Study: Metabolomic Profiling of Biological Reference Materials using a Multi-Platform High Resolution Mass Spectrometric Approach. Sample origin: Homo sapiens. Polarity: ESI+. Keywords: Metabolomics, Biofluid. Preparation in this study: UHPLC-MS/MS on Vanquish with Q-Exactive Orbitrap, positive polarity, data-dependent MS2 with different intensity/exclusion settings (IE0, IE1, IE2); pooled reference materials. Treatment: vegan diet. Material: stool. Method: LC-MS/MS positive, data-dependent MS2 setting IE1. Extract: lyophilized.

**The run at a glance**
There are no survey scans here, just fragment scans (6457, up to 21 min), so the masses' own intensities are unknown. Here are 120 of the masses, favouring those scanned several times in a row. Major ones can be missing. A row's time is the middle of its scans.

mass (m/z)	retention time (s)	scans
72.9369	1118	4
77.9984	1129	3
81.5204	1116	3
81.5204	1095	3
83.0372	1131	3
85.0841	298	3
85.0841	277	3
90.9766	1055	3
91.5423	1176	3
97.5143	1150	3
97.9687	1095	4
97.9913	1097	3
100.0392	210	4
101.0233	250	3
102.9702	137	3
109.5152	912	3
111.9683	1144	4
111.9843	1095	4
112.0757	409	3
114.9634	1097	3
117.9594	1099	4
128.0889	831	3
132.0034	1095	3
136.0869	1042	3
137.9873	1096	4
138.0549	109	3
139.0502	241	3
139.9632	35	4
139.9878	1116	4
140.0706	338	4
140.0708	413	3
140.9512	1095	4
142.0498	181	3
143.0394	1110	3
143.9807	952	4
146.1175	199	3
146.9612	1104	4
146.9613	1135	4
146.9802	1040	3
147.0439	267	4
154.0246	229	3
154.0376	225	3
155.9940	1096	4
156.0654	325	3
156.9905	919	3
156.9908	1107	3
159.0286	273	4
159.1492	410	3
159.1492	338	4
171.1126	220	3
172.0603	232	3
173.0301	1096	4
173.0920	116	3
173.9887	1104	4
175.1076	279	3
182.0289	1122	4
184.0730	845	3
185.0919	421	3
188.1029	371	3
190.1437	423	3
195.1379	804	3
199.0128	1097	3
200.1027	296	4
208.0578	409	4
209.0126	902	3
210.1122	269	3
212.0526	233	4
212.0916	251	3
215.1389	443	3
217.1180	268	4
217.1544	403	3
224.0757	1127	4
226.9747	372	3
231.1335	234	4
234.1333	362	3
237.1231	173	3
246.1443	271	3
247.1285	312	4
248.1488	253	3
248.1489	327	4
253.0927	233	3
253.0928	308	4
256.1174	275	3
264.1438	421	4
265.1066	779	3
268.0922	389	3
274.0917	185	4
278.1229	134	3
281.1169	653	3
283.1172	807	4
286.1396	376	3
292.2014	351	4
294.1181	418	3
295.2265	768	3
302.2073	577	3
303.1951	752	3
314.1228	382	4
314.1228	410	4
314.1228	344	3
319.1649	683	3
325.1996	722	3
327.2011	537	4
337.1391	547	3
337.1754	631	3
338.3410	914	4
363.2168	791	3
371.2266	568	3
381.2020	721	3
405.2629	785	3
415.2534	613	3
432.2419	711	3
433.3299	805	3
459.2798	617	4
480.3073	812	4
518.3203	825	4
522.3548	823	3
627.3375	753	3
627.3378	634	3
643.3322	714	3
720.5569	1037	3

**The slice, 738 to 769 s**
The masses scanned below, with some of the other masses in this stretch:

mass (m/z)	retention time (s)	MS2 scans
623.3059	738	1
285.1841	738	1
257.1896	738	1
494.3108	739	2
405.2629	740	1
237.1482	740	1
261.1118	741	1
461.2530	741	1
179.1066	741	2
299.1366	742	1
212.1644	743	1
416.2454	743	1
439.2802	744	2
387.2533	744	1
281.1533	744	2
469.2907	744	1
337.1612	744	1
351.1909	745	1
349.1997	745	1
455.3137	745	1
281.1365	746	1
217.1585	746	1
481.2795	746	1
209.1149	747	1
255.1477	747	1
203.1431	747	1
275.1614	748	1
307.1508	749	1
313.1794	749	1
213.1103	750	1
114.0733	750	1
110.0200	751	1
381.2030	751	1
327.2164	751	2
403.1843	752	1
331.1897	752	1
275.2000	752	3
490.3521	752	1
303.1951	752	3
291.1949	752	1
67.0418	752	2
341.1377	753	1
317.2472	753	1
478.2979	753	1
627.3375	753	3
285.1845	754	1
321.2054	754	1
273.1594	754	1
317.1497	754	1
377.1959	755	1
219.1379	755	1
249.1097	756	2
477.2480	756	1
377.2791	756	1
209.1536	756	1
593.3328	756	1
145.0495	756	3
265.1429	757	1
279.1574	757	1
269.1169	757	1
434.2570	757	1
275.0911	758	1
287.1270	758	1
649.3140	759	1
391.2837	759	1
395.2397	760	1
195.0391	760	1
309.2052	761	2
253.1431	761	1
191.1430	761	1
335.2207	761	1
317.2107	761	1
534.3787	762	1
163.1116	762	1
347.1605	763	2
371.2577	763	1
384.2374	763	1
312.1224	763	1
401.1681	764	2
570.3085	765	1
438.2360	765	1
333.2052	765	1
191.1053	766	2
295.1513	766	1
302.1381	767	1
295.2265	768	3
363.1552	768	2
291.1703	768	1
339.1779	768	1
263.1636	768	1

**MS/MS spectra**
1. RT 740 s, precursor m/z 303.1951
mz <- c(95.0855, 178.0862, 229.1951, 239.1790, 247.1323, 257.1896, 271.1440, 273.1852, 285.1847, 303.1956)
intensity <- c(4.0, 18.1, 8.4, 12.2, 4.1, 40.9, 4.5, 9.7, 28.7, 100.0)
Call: Likely formula C19H26O3 ([M+H]+, ion C19H27O3+). Confidence 0.81.
Peak formulas, by exact mass:
- m/z 95.0855 C7H11+
- m/z 229.1951 C17H25+ (C2H2O3 lost)
- m/z 239.1790 C18H23+ (CH2O2 + H2O lost)
- m/z 247.1323 C15H19O3+ (C4H8 lost)
- m/z 257.1896 C18H25O+ (CH2O2 lost)
- m/z 273.1852 C18H25O2+ (CH2O lost)
- m/z 285.1847 C19H25O2+ (H2O lost)
- m/z 303.1956 C19H27O3+ precursor

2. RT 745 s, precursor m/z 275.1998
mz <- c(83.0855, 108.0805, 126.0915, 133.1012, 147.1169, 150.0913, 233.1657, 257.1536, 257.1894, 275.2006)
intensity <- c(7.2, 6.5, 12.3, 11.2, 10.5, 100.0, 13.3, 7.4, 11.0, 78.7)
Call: Ion formula probably C18H27O2+.

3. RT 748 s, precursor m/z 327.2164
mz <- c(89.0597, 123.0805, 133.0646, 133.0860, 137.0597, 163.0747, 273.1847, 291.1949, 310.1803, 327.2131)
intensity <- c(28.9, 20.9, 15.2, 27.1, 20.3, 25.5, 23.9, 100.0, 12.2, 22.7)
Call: Ion formula probably C18H31O5+. Confidence 0.59.
Ranked candidates:
- CC12CCCC(O1)C(CC=CCC(O)CCCCCC(=O)O)O2 as [M+H]+ 0.12
- delta14-10-PhytoF, CCC(O)C=CC1OC(C(O)CCCCCCCC(=O)O)CC1O as [M+H-H2O]+ 0.08
- other 0.80
Peak formulas, by exact mass:
- m/z 123.0805 C8H11O+
- m/z 133.0646 C9H9O+
- m/z 137.0597 C8H9O2+ (C10H22O3 lost)
- m/z 163.0747 C10H11O2+
- m/z 273.1847 C18H25O2+ (3 H2O lost)
- m/z 291.1949 C18H27O3+ (2 H2O lost)
- m/z 327.2131 C18H31O5+ precursor

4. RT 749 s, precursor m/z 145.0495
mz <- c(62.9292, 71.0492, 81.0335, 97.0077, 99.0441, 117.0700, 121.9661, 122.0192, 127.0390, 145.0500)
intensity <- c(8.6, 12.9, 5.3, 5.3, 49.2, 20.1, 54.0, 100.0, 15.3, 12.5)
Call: Composition C6H9O4+; not identified further.

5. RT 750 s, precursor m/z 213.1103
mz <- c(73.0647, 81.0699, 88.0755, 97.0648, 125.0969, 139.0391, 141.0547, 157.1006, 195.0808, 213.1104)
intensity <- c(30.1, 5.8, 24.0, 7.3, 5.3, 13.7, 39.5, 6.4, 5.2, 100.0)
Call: By mass alone: 141.0547 C7H9O3+, 139.0391 C7H7O3+, 97.0648 C6H9O+, 88.0755 C4H10NO+, 81.0699 C6H9+, 73.0647 C4H9O+.

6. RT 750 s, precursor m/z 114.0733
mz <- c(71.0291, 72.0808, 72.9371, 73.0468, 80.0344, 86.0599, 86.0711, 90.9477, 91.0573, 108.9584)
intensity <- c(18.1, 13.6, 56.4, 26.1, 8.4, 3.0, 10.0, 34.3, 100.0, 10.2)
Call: No confident match or formula.

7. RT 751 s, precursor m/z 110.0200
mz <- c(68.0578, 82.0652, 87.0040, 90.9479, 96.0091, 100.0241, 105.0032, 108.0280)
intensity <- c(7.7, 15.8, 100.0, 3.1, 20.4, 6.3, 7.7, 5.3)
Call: Likely inorganic or metal-containing ion. A better scan would help confirm this. Confidence 0.90.

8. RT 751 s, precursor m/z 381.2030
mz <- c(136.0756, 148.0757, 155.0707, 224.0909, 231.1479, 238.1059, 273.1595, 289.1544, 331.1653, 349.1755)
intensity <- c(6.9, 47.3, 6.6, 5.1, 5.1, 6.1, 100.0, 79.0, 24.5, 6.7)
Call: By mass alone: 155.0707 C8H11O3+, 136.0756 C8H10NO+.

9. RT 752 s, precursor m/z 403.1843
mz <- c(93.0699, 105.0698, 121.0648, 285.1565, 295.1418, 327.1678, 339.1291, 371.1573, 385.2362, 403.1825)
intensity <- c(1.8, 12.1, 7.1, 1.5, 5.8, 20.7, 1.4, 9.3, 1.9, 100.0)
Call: Losses from the precursor: CH4O to 371.1573. By mass alone: 121.0648 C8H9O+, 105.0698 C8H9+, 93.0699 C7H9+.

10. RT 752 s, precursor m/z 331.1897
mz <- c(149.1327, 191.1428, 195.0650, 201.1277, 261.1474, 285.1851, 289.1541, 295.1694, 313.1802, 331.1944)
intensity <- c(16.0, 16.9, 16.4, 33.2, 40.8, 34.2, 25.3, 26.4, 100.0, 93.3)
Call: Losses from the precursor: H2O to 313.1802, 2 H2O to 295.1694, CH2O2 to 285.1851. By mass alone: 149.1327 C11H17+.

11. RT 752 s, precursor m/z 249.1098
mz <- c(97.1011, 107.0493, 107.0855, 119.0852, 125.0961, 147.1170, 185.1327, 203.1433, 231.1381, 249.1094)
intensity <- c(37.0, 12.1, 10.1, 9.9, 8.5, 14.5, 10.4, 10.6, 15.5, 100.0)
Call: Ion formula probably C12H18NaO4+. Another ion of the same compound would help confirm this. Confidence 0.77.
Peak formulas, by exact mass:
- m/z 97.1011 C7H13+ (C5H5NaO4 lost)
- m/z 107.0493 C7H7O+ (C5H11NaO3 lost)
- m/z 107.0855 C8H11+ (C4H7NaO4 lost)
- m/z 119.0852 C9H11+ (C3H7NaO4 lost)
- m/z 125.0961 C8H13O+ (C4H5NaO3 lost)
- m/z 147.1170 C11H15+ (CH3NaO4 lost)
- m/z 249.1094 C12H18NaO4+ precursor

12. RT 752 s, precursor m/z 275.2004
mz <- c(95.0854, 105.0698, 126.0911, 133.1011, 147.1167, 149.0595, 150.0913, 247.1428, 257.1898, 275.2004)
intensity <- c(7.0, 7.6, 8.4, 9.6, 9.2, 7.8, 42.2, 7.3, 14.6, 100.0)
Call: Ion formula probably C18H27O2+. Confidence 0.70.
Peak formulas, by exact mass:
- m/z 95.0854 C7H11+ (C11H16O2 lost)
- m/z 105.0698 C8H9+ (C10H18O2 lost)
- m/z 133.1011 C10H13+ (C8H14O2 lost)
- m/z 147.1167 C11H15+ (C7H12O2 lost)
- m/z 149.0595 C9H9O2+ (C9H18 lost)
- m/z 257.1898 C18H25O+ (H2O lost)
- m/z 275.2004 C18H27O2+ precursor

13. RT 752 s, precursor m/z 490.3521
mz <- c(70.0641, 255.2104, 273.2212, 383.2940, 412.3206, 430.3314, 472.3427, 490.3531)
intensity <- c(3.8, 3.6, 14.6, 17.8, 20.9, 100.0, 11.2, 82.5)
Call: Composition C29H48NO5+; not identified further. Confidence 0.99. Class: Steroids and steroid derivatives.
Peak formulas, by exact mass:
- m/z 273.2212 C19H29O+
- m/z 383.2940 C26H39O2+ (C3H9NO3 lost)
- m/z 412.3206 C27H42NO2+ (C2H6O3 lost)
- m/z 430.3314 C27H44NO3+ (C2H4O2 lost)
- m/z 472.3427 C29H46NO4+ (H2O lost)
- m/z 490.3531 C29H48NO5+ precursor

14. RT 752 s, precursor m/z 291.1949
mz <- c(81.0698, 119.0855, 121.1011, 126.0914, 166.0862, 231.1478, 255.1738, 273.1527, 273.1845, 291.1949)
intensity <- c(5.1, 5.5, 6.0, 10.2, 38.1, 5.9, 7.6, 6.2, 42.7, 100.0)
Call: Composition C18H27O3+; not identified further. Confidence 1.00.
Peak formulas, by exact mass:
- m/z 81.0698 C6H9+
- m/z 119.0855 C9H11+ (C9H16O3 lost)
- m/z 121.1011 C9H13+ (C9H14O3 lost)
- m/z 255.1738 C18H23O+ (2 H2O lost)
- m/z 273.1845 C18H25O2+ (H2O lost)
- m/z 291.1949 C18H27O3+ precursor

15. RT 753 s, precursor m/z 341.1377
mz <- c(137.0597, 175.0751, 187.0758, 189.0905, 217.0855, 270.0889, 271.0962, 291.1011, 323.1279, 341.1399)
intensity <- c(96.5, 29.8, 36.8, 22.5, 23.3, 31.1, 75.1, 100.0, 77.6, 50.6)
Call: Composition C20H21O5+; not identified further. Confidence 1.00.
Peak formulas, by exact mass:
- m/z 137.0597 C8H9O2+
- m/z 175.0751 C11H11O2+ (C9H10O3 lost)
- m/z 187.0758 C12H11O2+ (C8H10O3 lost)
- m/z 189.0905 C12H13O2+ (C8H8O3 lost)
- m/z 217.0855 C13H13O3+ (C7H8O2 lost)
- m/z 270.0889 C16H14O4+•
- m/z 271.0962 C16H15O4+ (C4H6O lost)
- m/z 291.1011 C19H15O3+
- m/z 323.1279 C20H19O4+ (H2O lost)
- m/z 341.1399 C20H21O5+ precursor

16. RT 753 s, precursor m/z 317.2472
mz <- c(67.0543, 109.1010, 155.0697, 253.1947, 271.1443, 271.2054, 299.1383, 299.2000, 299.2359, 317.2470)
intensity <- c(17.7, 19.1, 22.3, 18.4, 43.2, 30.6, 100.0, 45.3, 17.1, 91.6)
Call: Likely formula C21H32O2 ([M+H]+, ion C21H33O2+). Confidence 0.75.
Peak formulas, by exact mass:
- m/z 67.0543 C5H7+
- m/z 109.1010 C8H13+
- m/z 253.1947 C19H25+
- m/z 271.2054 C19H27O+ (C2H6O lost)
- m/z 299.2359 C21H31O+ (H2O lost)
- m/z 317.2470 C21H33O2+ precursor

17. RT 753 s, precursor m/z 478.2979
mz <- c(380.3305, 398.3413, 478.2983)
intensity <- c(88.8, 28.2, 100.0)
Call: Composition C27H44NO4S+; not identified further. Confidence 0.95. Class: Steroids and steroid derivatives.
Peak formulas, by exact mass:
- m/z 380.3305 C27H42N+ (H2O4S lost)
- m/z 398.3413 C27H44NO+ (SO3 lost)
- m/z 478.2983 C27H44NO4S+ precursor

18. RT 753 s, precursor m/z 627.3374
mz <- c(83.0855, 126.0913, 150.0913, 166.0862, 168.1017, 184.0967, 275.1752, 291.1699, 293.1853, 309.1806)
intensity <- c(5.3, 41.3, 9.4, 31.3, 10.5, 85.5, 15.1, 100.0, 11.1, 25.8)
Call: Ion formula probably C33H47N4O8+. Confidence 0.81. Class: Tetrapyrroles and derivatives.
Peak formulas, by exact mass:
- m/z 83.0855 C6H11+
- m/z 126.0913 C7H12NO+
- m/z 150.0913 C9H12NO+
- m/z 166.0862 C9H12NO2+
- m/z 168.1017 C9H14NO2+
- m/z 184.0967 C9H14NO3+
- m/z 275.1752 C16H23N2O2+
- m/z 291.1699 C16H23N2O3+
- m/z 293.1853 C16H25N2O3+
- m/z 309.1806 C16H25N2O4+

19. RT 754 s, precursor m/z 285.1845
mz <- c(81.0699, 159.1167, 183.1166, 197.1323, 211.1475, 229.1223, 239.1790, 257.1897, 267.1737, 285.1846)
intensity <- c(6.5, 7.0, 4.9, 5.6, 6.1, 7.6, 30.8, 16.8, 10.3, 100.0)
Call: This mass peaks at the same time as that of scan 1, and together they fit one molecule, C19H26O3, as [M+H]+ there and [M+H-H2O]+ here. So this ion is probably C19H25O2+.
Peak formulas, by exact mass:
- m/z 81.0699 C6H9+
- m/z 159.1167 C12H15+ (C7H10O2 lost)
- m/z 183.1166 C14H15+ (C5H10O2 lost)
- m/z 197.1323 C15H17+ (C4H8O2 lost)
- m/z 211.1475 C16H19+ (C3H6O2 lost)
- m/z 229.1223 C15H17O2+ (C4H8 lost)
- m/z 239.1790 C18H23+ (CH2O2 lost)
- m/z 257.1897 C18H25O+ (CO lost)
- m/z 267.1737 C19H23O+ (H2O lost)
- m/z 285.1846 C19H25O2+ precursor

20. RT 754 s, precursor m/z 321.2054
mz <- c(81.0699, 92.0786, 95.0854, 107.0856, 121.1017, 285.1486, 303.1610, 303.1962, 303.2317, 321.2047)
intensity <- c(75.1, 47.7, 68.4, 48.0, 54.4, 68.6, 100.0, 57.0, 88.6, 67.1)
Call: Ion formula probably C19H29O4+.

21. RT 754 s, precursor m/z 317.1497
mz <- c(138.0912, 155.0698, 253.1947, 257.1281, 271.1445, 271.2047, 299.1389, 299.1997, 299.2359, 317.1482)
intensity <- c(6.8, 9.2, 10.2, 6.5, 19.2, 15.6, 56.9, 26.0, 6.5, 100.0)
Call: Likely formula C17H20N2O4 ([M+H]+, ion C17H21N2O4+). Confidence 0.84.
Peak formulas, by exact mass:
- m/z 138.0912 C8H12NO+ (C9H9NO3 lost)
- m/z 155.0698 C8H11O3+ (C9H10N2O lost)
- m/z 257.1281 C15H17N2O2+ (C2H4O2 lost)
- m/z 271.1445 C16H19N2O2+ (CH2O2 lost)
- m/z 299.1389 C17H19N2O3+ (H2O lost)
- m/z 317.1482 C17H21N2O4+ precursor

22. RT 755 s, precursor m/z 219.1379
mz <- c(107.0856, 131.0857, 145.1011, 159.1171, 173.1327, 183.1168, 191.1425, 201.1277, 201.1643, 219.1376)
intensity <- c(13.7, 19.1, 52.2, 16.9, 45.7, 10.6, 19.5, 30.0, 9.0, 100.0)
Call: Composition C14H19O2+; not identified further. Confidence 1.00.
Peak formulas, by exact mass:
- m/z 107.0856 C8H11+ (C6H8O2 lost)
- m/z 131.0857 C10H11+ (C4H8O2 lost)
- m/z 145.1011 C11H13+ (C3H6O2 lost)
- m/z 159.1171 C12H15+ (C2H4O2 lost)
- m/z 173.1327 C13H17+ (CH2O2 lost)
- m/z 183.1168 C14H15+ (2 H2O lost)
- m/z 191.1425 C13H19O+ (CO lost)
- m/z 201.1277 C14H17O+ (H2O lost)
- m/z 219.1376 C14H19O2+ precursor

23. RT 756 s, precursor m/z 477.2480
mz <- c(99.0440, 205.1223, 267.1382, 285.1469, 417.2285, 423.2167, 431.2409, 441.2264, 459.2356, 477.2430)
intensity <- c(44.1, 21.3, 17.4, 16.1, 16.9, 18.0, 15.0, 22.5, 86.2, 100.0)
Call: Losses from the precursor: 2 H2O to 441.2264, 3 H2O to 423.2167. By mass alone: 99.0440 C5H7O2+.

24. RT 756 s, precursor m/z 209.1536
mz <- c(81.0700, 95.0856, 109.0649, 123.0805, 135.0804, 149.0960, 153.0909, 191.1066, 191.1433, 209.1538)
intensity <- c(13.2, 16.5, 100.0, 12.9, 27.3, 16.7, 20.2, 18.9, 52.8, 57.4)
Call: Composition C13H21O2+; not identified further. Confidence 1.00.
Peak formulas, by exact mass:
- m/z 81.0700 C6H9+ (C7H12O2 lost)
- m/z 95.0856 C7H11+ (C6H10O2 lost)
- m/z 109.0649 C7H9O+ (C6H12O lost)
- m/z 123.0805 C8H11O+ (C5H10O lost)
- m/z 135.0804 C9H11O+ (C4H10O lost)
- m/z 149.0960 C10H13O+ (C3H8O lost)
- m/z 153.0909 C9H13O2+ (C4H8 lost)
- m/z 191.1433 C13H19O+ (H2O lost)
- m/z 209.1538 C13H21O2+ precursor

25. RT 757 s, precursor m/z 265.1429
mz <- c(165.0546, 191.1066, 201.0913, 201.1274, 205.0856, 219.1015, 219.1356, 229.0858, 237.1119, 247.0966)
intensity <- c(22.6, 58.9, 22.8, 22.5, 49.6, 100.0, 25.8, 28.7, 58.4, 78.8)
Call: Losses from the precursor: C2H4 to 237.1119, C2H6O to 219.1015, CH2O2 + H2O to 201.1274.

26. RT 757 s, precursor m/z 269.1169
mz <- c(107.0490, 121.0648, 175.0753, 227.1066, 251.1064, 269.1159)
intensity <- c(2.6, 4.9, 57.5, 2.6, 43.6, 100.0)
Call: Composition C17H17O3+; not identified further. Confidence 1.00.
Peak formulas, by exact mass:
- m/z 107.0490 C7H7O+ (C10H10O2 lost)
- m/z 121.0648 C8H9O+ (C9H8O2 lost)
- m/z 175.0753 C11H11O2+ (C6H6O lost)
- m/z 227.1066 C15H15O2+ (C2H2O lost)
- m/z 251.1064 C17H15O2+ (H2O lost)
- m/z 269.1159 C17H17O3+ precursor

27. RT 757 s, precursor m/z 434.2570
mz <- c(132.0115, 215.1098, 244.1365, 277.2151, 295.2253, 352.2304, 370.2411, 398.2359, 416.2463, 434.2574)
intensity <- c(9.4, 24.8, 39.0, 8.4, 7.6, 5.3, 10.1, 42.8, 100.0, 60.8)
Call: Likely formula C21H39NO6S ([M+H]+, ion C21H40NO6S+). Confidence 0.94.
Peak formulas, by exact mass:
- m/z 132.0115 C4H6NO2S+
- m/z 215.1098 C11H19O2S+
- m/z 244.1365 C12H22NO2S+ (C9H18O4 lost)
- m/z 277.2151 C18H29O2+
- m/z 352.2304 C20H34NO2S+
- m/z 370.2411 C20H36NO3S+ (CH2O2 + H2O lost)
- m/z 398.2359 C21H36NO4S+ (2 H2O lost)
- m/z 416.2463 C21H38NO5S+ (H2O lost)
- m/z 434.2574 C21H40NO6S+ precursor

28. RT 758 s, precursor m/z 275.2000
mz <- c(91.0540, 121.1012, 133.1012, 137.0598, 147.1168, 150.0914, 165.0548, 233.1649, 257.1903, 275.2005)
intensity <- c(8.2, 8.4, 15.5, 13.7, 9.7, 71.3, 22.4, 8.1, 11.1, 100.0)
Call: Ion formula probably C18H27O2+.

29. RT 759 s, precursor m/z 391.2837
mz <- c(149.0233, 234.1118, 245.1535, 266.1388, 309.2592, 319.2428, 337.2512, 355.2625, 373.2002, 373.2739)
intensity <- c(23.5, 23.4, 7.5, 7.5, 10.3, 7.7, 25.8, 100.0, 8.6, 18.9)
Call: Composition C24H39O4+; not identified further. Confidence 1.00. Class: Steroids and steroid derivatives.
Peak formulas, by exact mass:
- m/z 149.0233 C8H5O3+
- m/z 245.1535 C16H21O2+ (C8H18O2 lost)
- m/z 319.2428 C24H31+
- m/z 355.2625 C24H35O2+ (2 H2O lost)
- m/z 373.2739 C24H37O3+ (H2O lost)

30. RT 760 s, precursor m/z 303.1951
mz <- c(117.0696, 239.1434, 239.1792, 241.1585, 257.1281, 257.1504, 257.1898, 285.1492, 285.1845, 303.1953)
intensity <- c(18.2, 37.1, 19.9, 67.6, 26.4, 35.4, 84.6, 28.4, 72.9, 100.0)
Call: Composition C19H27O3+; not identified further. Confidence 0.99.
Peak formulas, by exact mass:
- m/z 117.0696 C9H9+ (C10H18O3 lost)
- m/z 239.1434 C17H19O+
- m/z 239.1792 C18H23+ (CH2O2 + H2O lost)
- m/z 241.1585 C17H21O+ (C2H6O2 lost)
- m/z 257.1898 C18H25O+ (CH2O2 lost)
- m/z 285.1845 C19H25O2+ (H2O lost)
- m/z 303.1953 C19H27O3+ precursor

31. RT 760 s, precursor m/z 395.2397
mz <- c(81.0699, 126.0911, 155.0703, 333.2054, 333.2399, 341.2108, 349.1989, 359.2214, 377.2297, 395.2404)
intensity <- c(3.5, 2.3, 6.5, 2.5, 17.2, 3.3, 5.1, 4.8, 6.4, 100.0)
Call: Ion formula probably C20H36NaO6+. Confidence 0.70.
Peak formulas, by exact mass:
- m/z 81.0699 C6H9+
- m/z 155.0703 C8H11O3+
- m/z 333.2399 C19H34NaO3+ (CH2O3 lost)
- m/z 349.1989 C18H30NaO5+ (C2H6O lost)
- m/z 377.2297 C20H34NaO5+ (H2O lost)
- m/z 395.2404 C20H36NaO6+ precursor

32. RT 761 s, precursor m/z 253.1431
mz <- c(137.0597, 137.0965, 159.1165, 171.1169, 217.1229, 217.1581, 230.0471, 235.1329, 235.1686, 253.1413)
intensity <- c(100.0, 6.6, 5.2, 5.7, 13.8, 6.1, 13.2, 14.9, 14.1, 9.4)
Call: Likely formula C14H20O4 ([M+H]+, ion C14H21O4+). Confidence 0.90.
Ranked candidates for C14H20O4 [M+H]+:
- 7-(3-hydroxy-5-methoxyphenyl)heptanoic acid, COc1cc(O)cc(CCCCCCC(=O)O)c1 0.08
- COc1cc(CCCCCCC(=O)O)ccc1O (in silico) 0.03
- other 0.89
Peak formulas, by exact mass:
- m/z 137.0597 C8H9O2+ (C6H12O2 lost)
- m/z 137.0965 C9H13O+ (C5H8O3 lost)
- m/z 159.1165 C12H15+ (C2H6O4 lost)
- m/z 171.1169 C13H15+
- m/z 217.1229 C14H17O2+ (2 H2O lost)
- m/z 235.1329 C14H19O3+ (H2O lost)
- m/z 253.1413 C14H21O4+ precursor

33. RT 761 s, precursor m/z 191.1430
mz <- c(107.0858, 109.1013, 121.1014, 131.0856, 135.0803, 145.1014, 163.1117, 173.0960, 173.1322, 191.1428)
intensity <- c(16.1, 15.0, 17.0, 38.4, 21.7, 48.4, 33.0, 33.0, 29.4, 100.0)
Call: Composition C13H19O+; not identified further. Confidence 1.00.
Peak formulas, by exact mass:
- m/z 107.0858 C8H11+ (C5H8O lost)
- m/z 109.1013 C8H13+ (C5H6O lost)
- m/z 121.1014 C9H13+ (C4H6O lost)
- m/z 131.0856 C10H11+ (C3H8O lost)
- m/z 135.0803 C9H11O+ (C4H8 lost)
- m/z 145.1014 C11H13+ (C2H6O lost)
- m/z 163.1117 C11H15O+ (C2H4 lost)
- m/z 173.1322 C13H17+ (H2O lost)
- m/z 191.1428 C13H19O+ precursor

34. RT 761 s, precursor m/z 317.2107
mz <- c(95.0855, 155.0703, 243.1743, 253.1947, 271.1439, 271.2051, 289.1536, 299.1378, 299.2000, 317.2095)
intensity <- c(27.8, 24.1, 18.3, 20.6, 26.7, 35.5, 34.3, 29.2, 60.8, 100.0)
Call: Composition C20H29O3+; not identified further. Confidence 1.00.
Peak formulas, by exact mass:
- m/z 95.0855 C7H11+
- m/z 155.0703 C8H11O3+ (C12H18 lost)
- m/z 243.1743 C17H23O+ (C3H6O2 lost)
- m/z 253.1947 C19H25+ (CH2O2 + H2O lost)
- m/z 271.2051 C19H27O+ (CH2O2 lost)
- m/z 299.2000 C20H27O2+ (H2O lost)
- m/z 317.2095 C20H29O3+ precursor

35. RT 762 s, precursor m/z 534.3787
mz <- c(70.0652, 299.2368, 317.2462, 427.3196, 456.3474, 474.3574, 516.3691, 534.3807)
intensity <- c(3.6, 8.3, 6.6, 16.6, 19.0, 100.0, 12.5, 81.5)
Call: Composition C31H52NO6+; not identified further. Confidence 0.99. Class: Steroids and steroid derivatives.
Peak formulas, by exact mass:
- m/z 299.2368 C21H31O+
- m/z 427.3196 C28H43O3+ (C3H9NO3 lost)
- m/z 456.3474 C29H46NO3+ (C2H6O3 lost)
- m/z 474.3574 C29H48NO4+ (C2H4O2 lost)
- m/z 516.3691 C31H50NO5+ (H2O lost)
- m/z 534.3807 C31H52NO6+ precursor

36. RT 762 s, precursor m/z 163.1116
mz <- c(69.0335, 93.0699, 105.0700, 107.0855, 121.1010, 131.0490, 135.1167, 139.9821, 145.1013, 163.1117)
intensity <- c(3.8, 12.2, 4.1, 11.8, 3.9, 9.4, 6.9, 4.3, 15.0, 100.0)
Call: Composition C11H15O+; not identified further. Confidence 1.00.
Peak formulas, by exact mass:
- m/z 69.0335 C4H5O+ (C7H10 lost)
- m/z 93.0699 C7H9+ (C4H6O lost)
- m/z 105.0700 C8H9+ (C3H6O lost)
- m/z 107.0855 C8H11+ (C3H4O lost)
- m/z 121.1010 C9H13+ (C2H2O lost)
- m/z 135.1167 C10H15+ (CO lost)
- m/z 145.1013 C11H13+ (H2O lost)
- m/z 163.1117 C11H15O+ precursor

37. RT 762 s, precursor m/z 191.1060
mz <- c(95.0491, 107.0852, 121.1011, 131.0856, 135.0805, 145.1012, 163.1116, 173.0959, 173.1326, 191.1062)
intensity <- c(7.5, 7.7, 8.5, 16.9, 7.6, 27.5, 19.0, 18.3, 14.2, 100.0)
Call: Composition C12H15O2+; not identified further. Confidence 1.00.
Ranked candidates:
- CCC=Cc1oc(O)c2c1CCC=C2 as [M+H]+ 0.09
- O=C1CC2CCC(=O)C2CC=CCCO1 as [M+H-H2O]+ 0.05
- O=C(O)CCCCCCC1=CC=CC1=O as [M+H-H2O]+ (in silico) 0.04
- other 0.82
Peak formulas, by exact mass:
- m/z 95.0491 C6H7O+ (C6H8O lost)
- m/z 107.0852 C8H11+ (C4H4O2 lost)
- m/z 121.1011 C9H13+ (C3H2O2 lost)
- m/z 131.0856 C10H11+ (C2H4O2 lost)
- m/z 135.0805 C9H11O+ (C3H4O lost)
- m/z 145.1012 C11H13+ (CH2O2 lost)
- m/z 163.1116 C11H15O+ (CO lost)
- m/z 173.0959 C12H13O+ (H2O lost)
- m/z 191.1062 C12H15O2+ precursor

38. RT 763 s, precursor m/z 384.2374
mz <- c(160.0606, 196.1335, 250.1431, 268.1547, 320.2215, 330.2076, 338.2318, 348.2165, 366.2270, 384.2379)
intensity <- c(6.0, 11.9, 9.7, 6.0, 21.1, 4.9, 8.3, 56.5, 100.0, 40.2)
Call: Likely formula C20H33NO6 ([M+H]+, ion C20H34NO6+). Confidence 0.76.
Peak formulas, by exact mass:
- m/z 160.0606 C6H10NO4+
- m/z 196.1335 C11H18NO2+ (C9H16O4 lost)
- m/z 250.1431 C14H20NO3+ (C6H14O3 lost)
- m/z 268.1547 C14H22NO4+ (C6H12O2 lost)
- m/z 320.2215 C19H30NO3+ (CH2O2 + H2O lost)
- m/z 338.2318 C19H32NO4+ (CH2O2 lost)
- m/z 348.2165 C20H30NO4+ (2 H2O lost)
- m/z 366.2270 C20H32NO5+ (H2O lost)
- m/z 384.2379 C20H34NO6+ precursor

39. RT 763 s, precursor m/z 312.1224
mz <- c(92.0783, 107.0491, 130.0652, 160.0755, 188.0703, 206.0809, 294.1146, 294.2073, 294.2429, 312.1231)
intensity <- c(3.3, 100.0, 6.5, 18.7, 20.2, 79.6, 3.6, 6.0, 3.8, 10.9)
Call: Likely formula C18H17NO4 ([M+H]+, ion C18H18NO4+). Confidence 0.94. Class: Indoles and derivatives.
Peak formulas, by exact mass:
- m/z 107.0491 C7H7O+
- m/z 130.0652 C9H8N+ (C9H10O4 lost)
- m/z 160.0755 C10H10NO+ (C8H8O3 lost)
- m/z 188.0703 C11H10NO2+ (C7H8O2 lost)
- m/z 206.0809 C11H12NO3+ (C7H6O lost)
- m/z 312.1231 C18H18NO4+ precursor

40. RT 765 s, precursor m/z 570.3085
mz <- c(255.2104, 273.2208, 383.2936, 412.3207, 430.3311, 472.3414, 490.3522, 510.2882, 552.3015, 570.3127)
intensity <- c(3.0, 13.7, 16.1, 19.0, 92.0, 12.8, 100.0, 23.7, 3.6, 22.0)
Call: Likely formula C29H47NO8S ([M+H]+, ion C29H48NO8S+). Confidence 0.86. Class: Steroids and steroid derivatives.
Peak formulas, by exact mass:
- m/z 273.2208 C19H29O+
- m/z 383.2936 C26H39O2+ (C3H9NO6S lost)
- m/z 412.3207 C27H42NO2+ (C2H6O6S lost)
- m/z 430.3311 C27H44NO3+ (C2H4O5S lost)
- m/z 472.3414 C29H46NO4+ (H2O4S lost)
- m/z 490.3522 C29H48NO5+ (SO3 lost)
- m/z 510.2882 C27H44NO6S+ (C2H4O2 lost)
- m/z 570.3127 C29H48NO8S+ precursor

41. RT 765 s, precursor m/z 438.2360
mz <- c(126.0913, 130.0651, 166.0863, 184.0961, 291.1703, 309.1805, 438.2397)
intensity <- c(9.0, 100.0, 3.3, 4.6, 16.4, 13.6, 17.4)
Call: Likely formula C25H31N3O4 ([M+H]+, ion C25H32N3O4+). Confidence 0.75.
Peak formulas, by exact mass:
- m/z 126.0913 C7H12NO+
- m/z 130.0651 C9H8N+
- m/z 184.0961 C9H14NO3+
- m/z 291.1703 C16H23N2O3+ (C9H9NO lost)
- m/z 309.1805 C16H25N2O4+ (C9H7N lost)
- m/z 438.2397 C25H32N3O4+ precursor

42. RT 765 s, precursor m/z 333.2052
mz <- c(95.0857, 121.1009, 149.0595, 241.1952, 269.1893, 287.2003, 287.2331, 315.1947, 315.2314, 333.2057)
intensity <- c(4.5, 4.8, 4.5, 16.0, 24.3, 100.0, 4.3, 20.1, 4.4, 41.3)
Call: Likely formula C20H28O4 ([M+H]+, ion C20H29O4+). Confidence 0.83.
Ranked candidates for C20H28O4 [M+H]+:
- pinusolidic acid, C=C1CCC2C(C)(C(=O)O)CCCC2(C)C1CCC1=CCOC1=O 0.11
- Gibberellin A12, C=C1CC23CC1CCC2C1(C)CCCC(C)(C(=O)O)C1C3C(=O)O 0.07
- CC1CCC2C3(C)CCCC2(OC3=O)C1(C)CCC1=CC(=O)OC1 0.03
- other 0.79
Peak formulas, by exact mass:
- m/z 95.0857 C7H11+
- m/z 121.1009 C9H13+
- m/z 149.0595 C9H9O2+ (C11H20O2 lost)
- m/z 241.1952 C18H25+ (C2H4O4 lost)
- m/z 269.1893 C19H25O+ (CH2O2 + H2O lost)
- m/z 287.2003 C19H27O2+ (CH2O2 lost)
- m/z 315.1947 C20H27O3+ (H2O lost)
- m/z 333.2057 C20H29O4+ precursor

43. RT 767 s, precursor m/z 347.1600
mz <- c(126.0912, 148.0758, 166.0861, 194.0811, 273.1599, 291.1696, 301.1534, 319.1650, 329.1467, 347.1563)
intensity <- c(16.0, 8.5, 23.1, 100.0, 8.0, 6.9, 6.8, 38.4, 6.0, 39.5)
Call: Ion formula probably C18H23N2O5+. Confidence 0.80.
Peak formulas, by exact mass:
- m/z 126.0912 C7H12NO+
- m/z 148.0758 C9H10NO+ (C9H13NO4 lost)
- m/z 166.0861 C9H12NO2+ (C9H11NO3 lost)
- m/z 194.0811 C10H12NO3+ (C8H11NO2 lost)
- m/z 273.1599 C16H21N2O2+ (C2H2O3 lost)
- m/z 291.1696 C16H23N2O3+ (C2O2 lost)
- m/z 319.1650 C17H23N2O4+ (CO lost)
- m/z 347.1563 C18H23N2O5+ precursor

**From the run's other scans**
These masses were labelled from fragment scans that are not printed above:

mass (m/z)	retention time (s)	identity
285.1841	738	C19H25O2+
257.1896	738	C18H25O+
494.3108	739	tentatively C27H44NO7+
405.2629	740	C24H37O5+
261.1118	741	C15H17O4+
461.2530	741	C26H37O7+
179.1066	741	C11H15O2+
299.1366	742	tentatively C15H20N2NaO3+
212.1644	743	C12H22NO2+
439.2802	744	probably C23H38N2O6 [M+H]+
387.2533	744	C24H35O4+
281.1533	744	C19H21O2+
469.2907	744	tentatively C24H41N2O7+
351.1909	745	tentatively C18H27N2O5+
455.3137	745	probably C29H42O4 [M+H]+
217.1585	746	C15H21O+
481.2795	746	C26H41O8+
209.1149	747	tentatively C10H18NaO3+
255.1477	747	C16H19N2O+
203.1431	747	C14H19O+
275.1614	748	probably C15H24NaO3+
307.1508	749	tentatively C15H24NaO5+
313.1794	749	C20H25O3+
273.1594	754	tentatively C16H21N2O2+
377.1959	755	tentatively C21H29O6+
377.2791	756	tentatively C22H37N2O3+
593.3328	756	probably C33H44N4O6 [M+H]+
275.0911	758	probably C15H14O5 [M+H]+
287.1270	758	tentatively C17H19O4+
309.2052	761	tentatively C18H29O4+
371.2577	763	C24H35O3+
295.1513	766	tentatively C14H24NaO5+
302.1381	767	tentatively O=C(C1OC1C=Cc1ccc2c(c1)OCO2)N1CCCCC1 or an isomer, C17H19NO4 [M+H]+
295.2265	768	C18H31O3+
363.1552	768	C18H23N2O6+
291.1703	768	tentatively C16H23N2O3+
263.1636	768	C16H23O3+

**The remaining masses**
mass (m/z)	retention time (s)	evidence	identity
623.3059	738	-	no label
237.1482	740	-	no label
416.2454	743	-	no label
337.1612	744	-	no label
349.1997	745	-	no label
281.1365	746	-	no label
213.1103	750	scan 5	no label
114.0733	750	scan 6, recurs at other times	no label (perhaps background, or a peak's tail)
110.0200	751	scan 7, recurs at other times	probably an inorganic or metal-containing ion (perhaps background, or a peak's tail)
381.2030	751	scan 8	no label
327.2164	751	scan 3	tentatively C18H31O5+
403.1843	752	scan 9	no label
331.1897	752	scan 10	no label
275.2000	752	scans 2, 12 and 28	tentatively C18H27O2+
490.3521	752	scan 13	C29H48NO5+
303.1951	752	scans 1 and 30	probably C19H26O3 [M+H]+
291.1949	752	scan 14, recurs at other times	C18H27O3+ (perhaps background, or a peak's tail)
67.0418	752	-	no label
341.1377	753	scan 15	C20H21O5+
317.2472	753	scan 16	probably C21H32O2 [M+H]+
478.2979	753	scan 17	C27H44NO4S+
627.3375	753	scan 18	tentatively C33H47N4O8+
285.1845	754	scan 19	C19H25O2+
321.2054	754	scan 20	tentatively C19H29O4+
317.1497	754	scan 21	probably C17H20N2O4 [M+H]+
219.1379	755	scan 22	C14H19O2+
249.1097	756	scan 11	tentatively C12H18NaO4+
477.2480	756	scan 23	no label
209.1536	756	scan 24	C13H21O2+
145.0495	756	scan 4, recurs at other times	probably C6H9O4+ (perhaps background, or a peak's tail)
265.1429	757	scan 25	no label
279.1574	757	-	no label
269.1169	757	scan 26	C17H17O3+
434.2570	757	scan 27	probably C21H39NO6S [M+H]+
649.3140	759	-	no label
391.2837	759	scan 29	C24H39O4+
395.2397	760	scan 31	tentatively C20H36NaO6+
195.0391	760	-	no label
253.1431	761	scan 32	probably C14H20O4 [M+H]+
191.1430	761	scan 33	C13H19O+
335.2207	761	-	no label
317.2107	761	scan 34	C20H29O3+
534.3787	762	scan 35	C31H52NO6+
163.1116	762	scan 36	C11H15O+
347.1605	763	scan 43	tentatively C18H23N2O5+
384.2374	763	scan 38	probably C20H33NO6 [M+H]+
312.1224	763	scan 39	probably C18H17NO4 [M+H]+
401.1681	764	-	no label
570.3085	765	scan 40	probably C29H47NO8S [M+H]+
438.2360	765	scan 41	probably C25H31N3O4 [M+H]+
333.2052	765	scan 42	probably C20H28O4 [M+H]+
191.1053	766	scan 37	C12H15O2+
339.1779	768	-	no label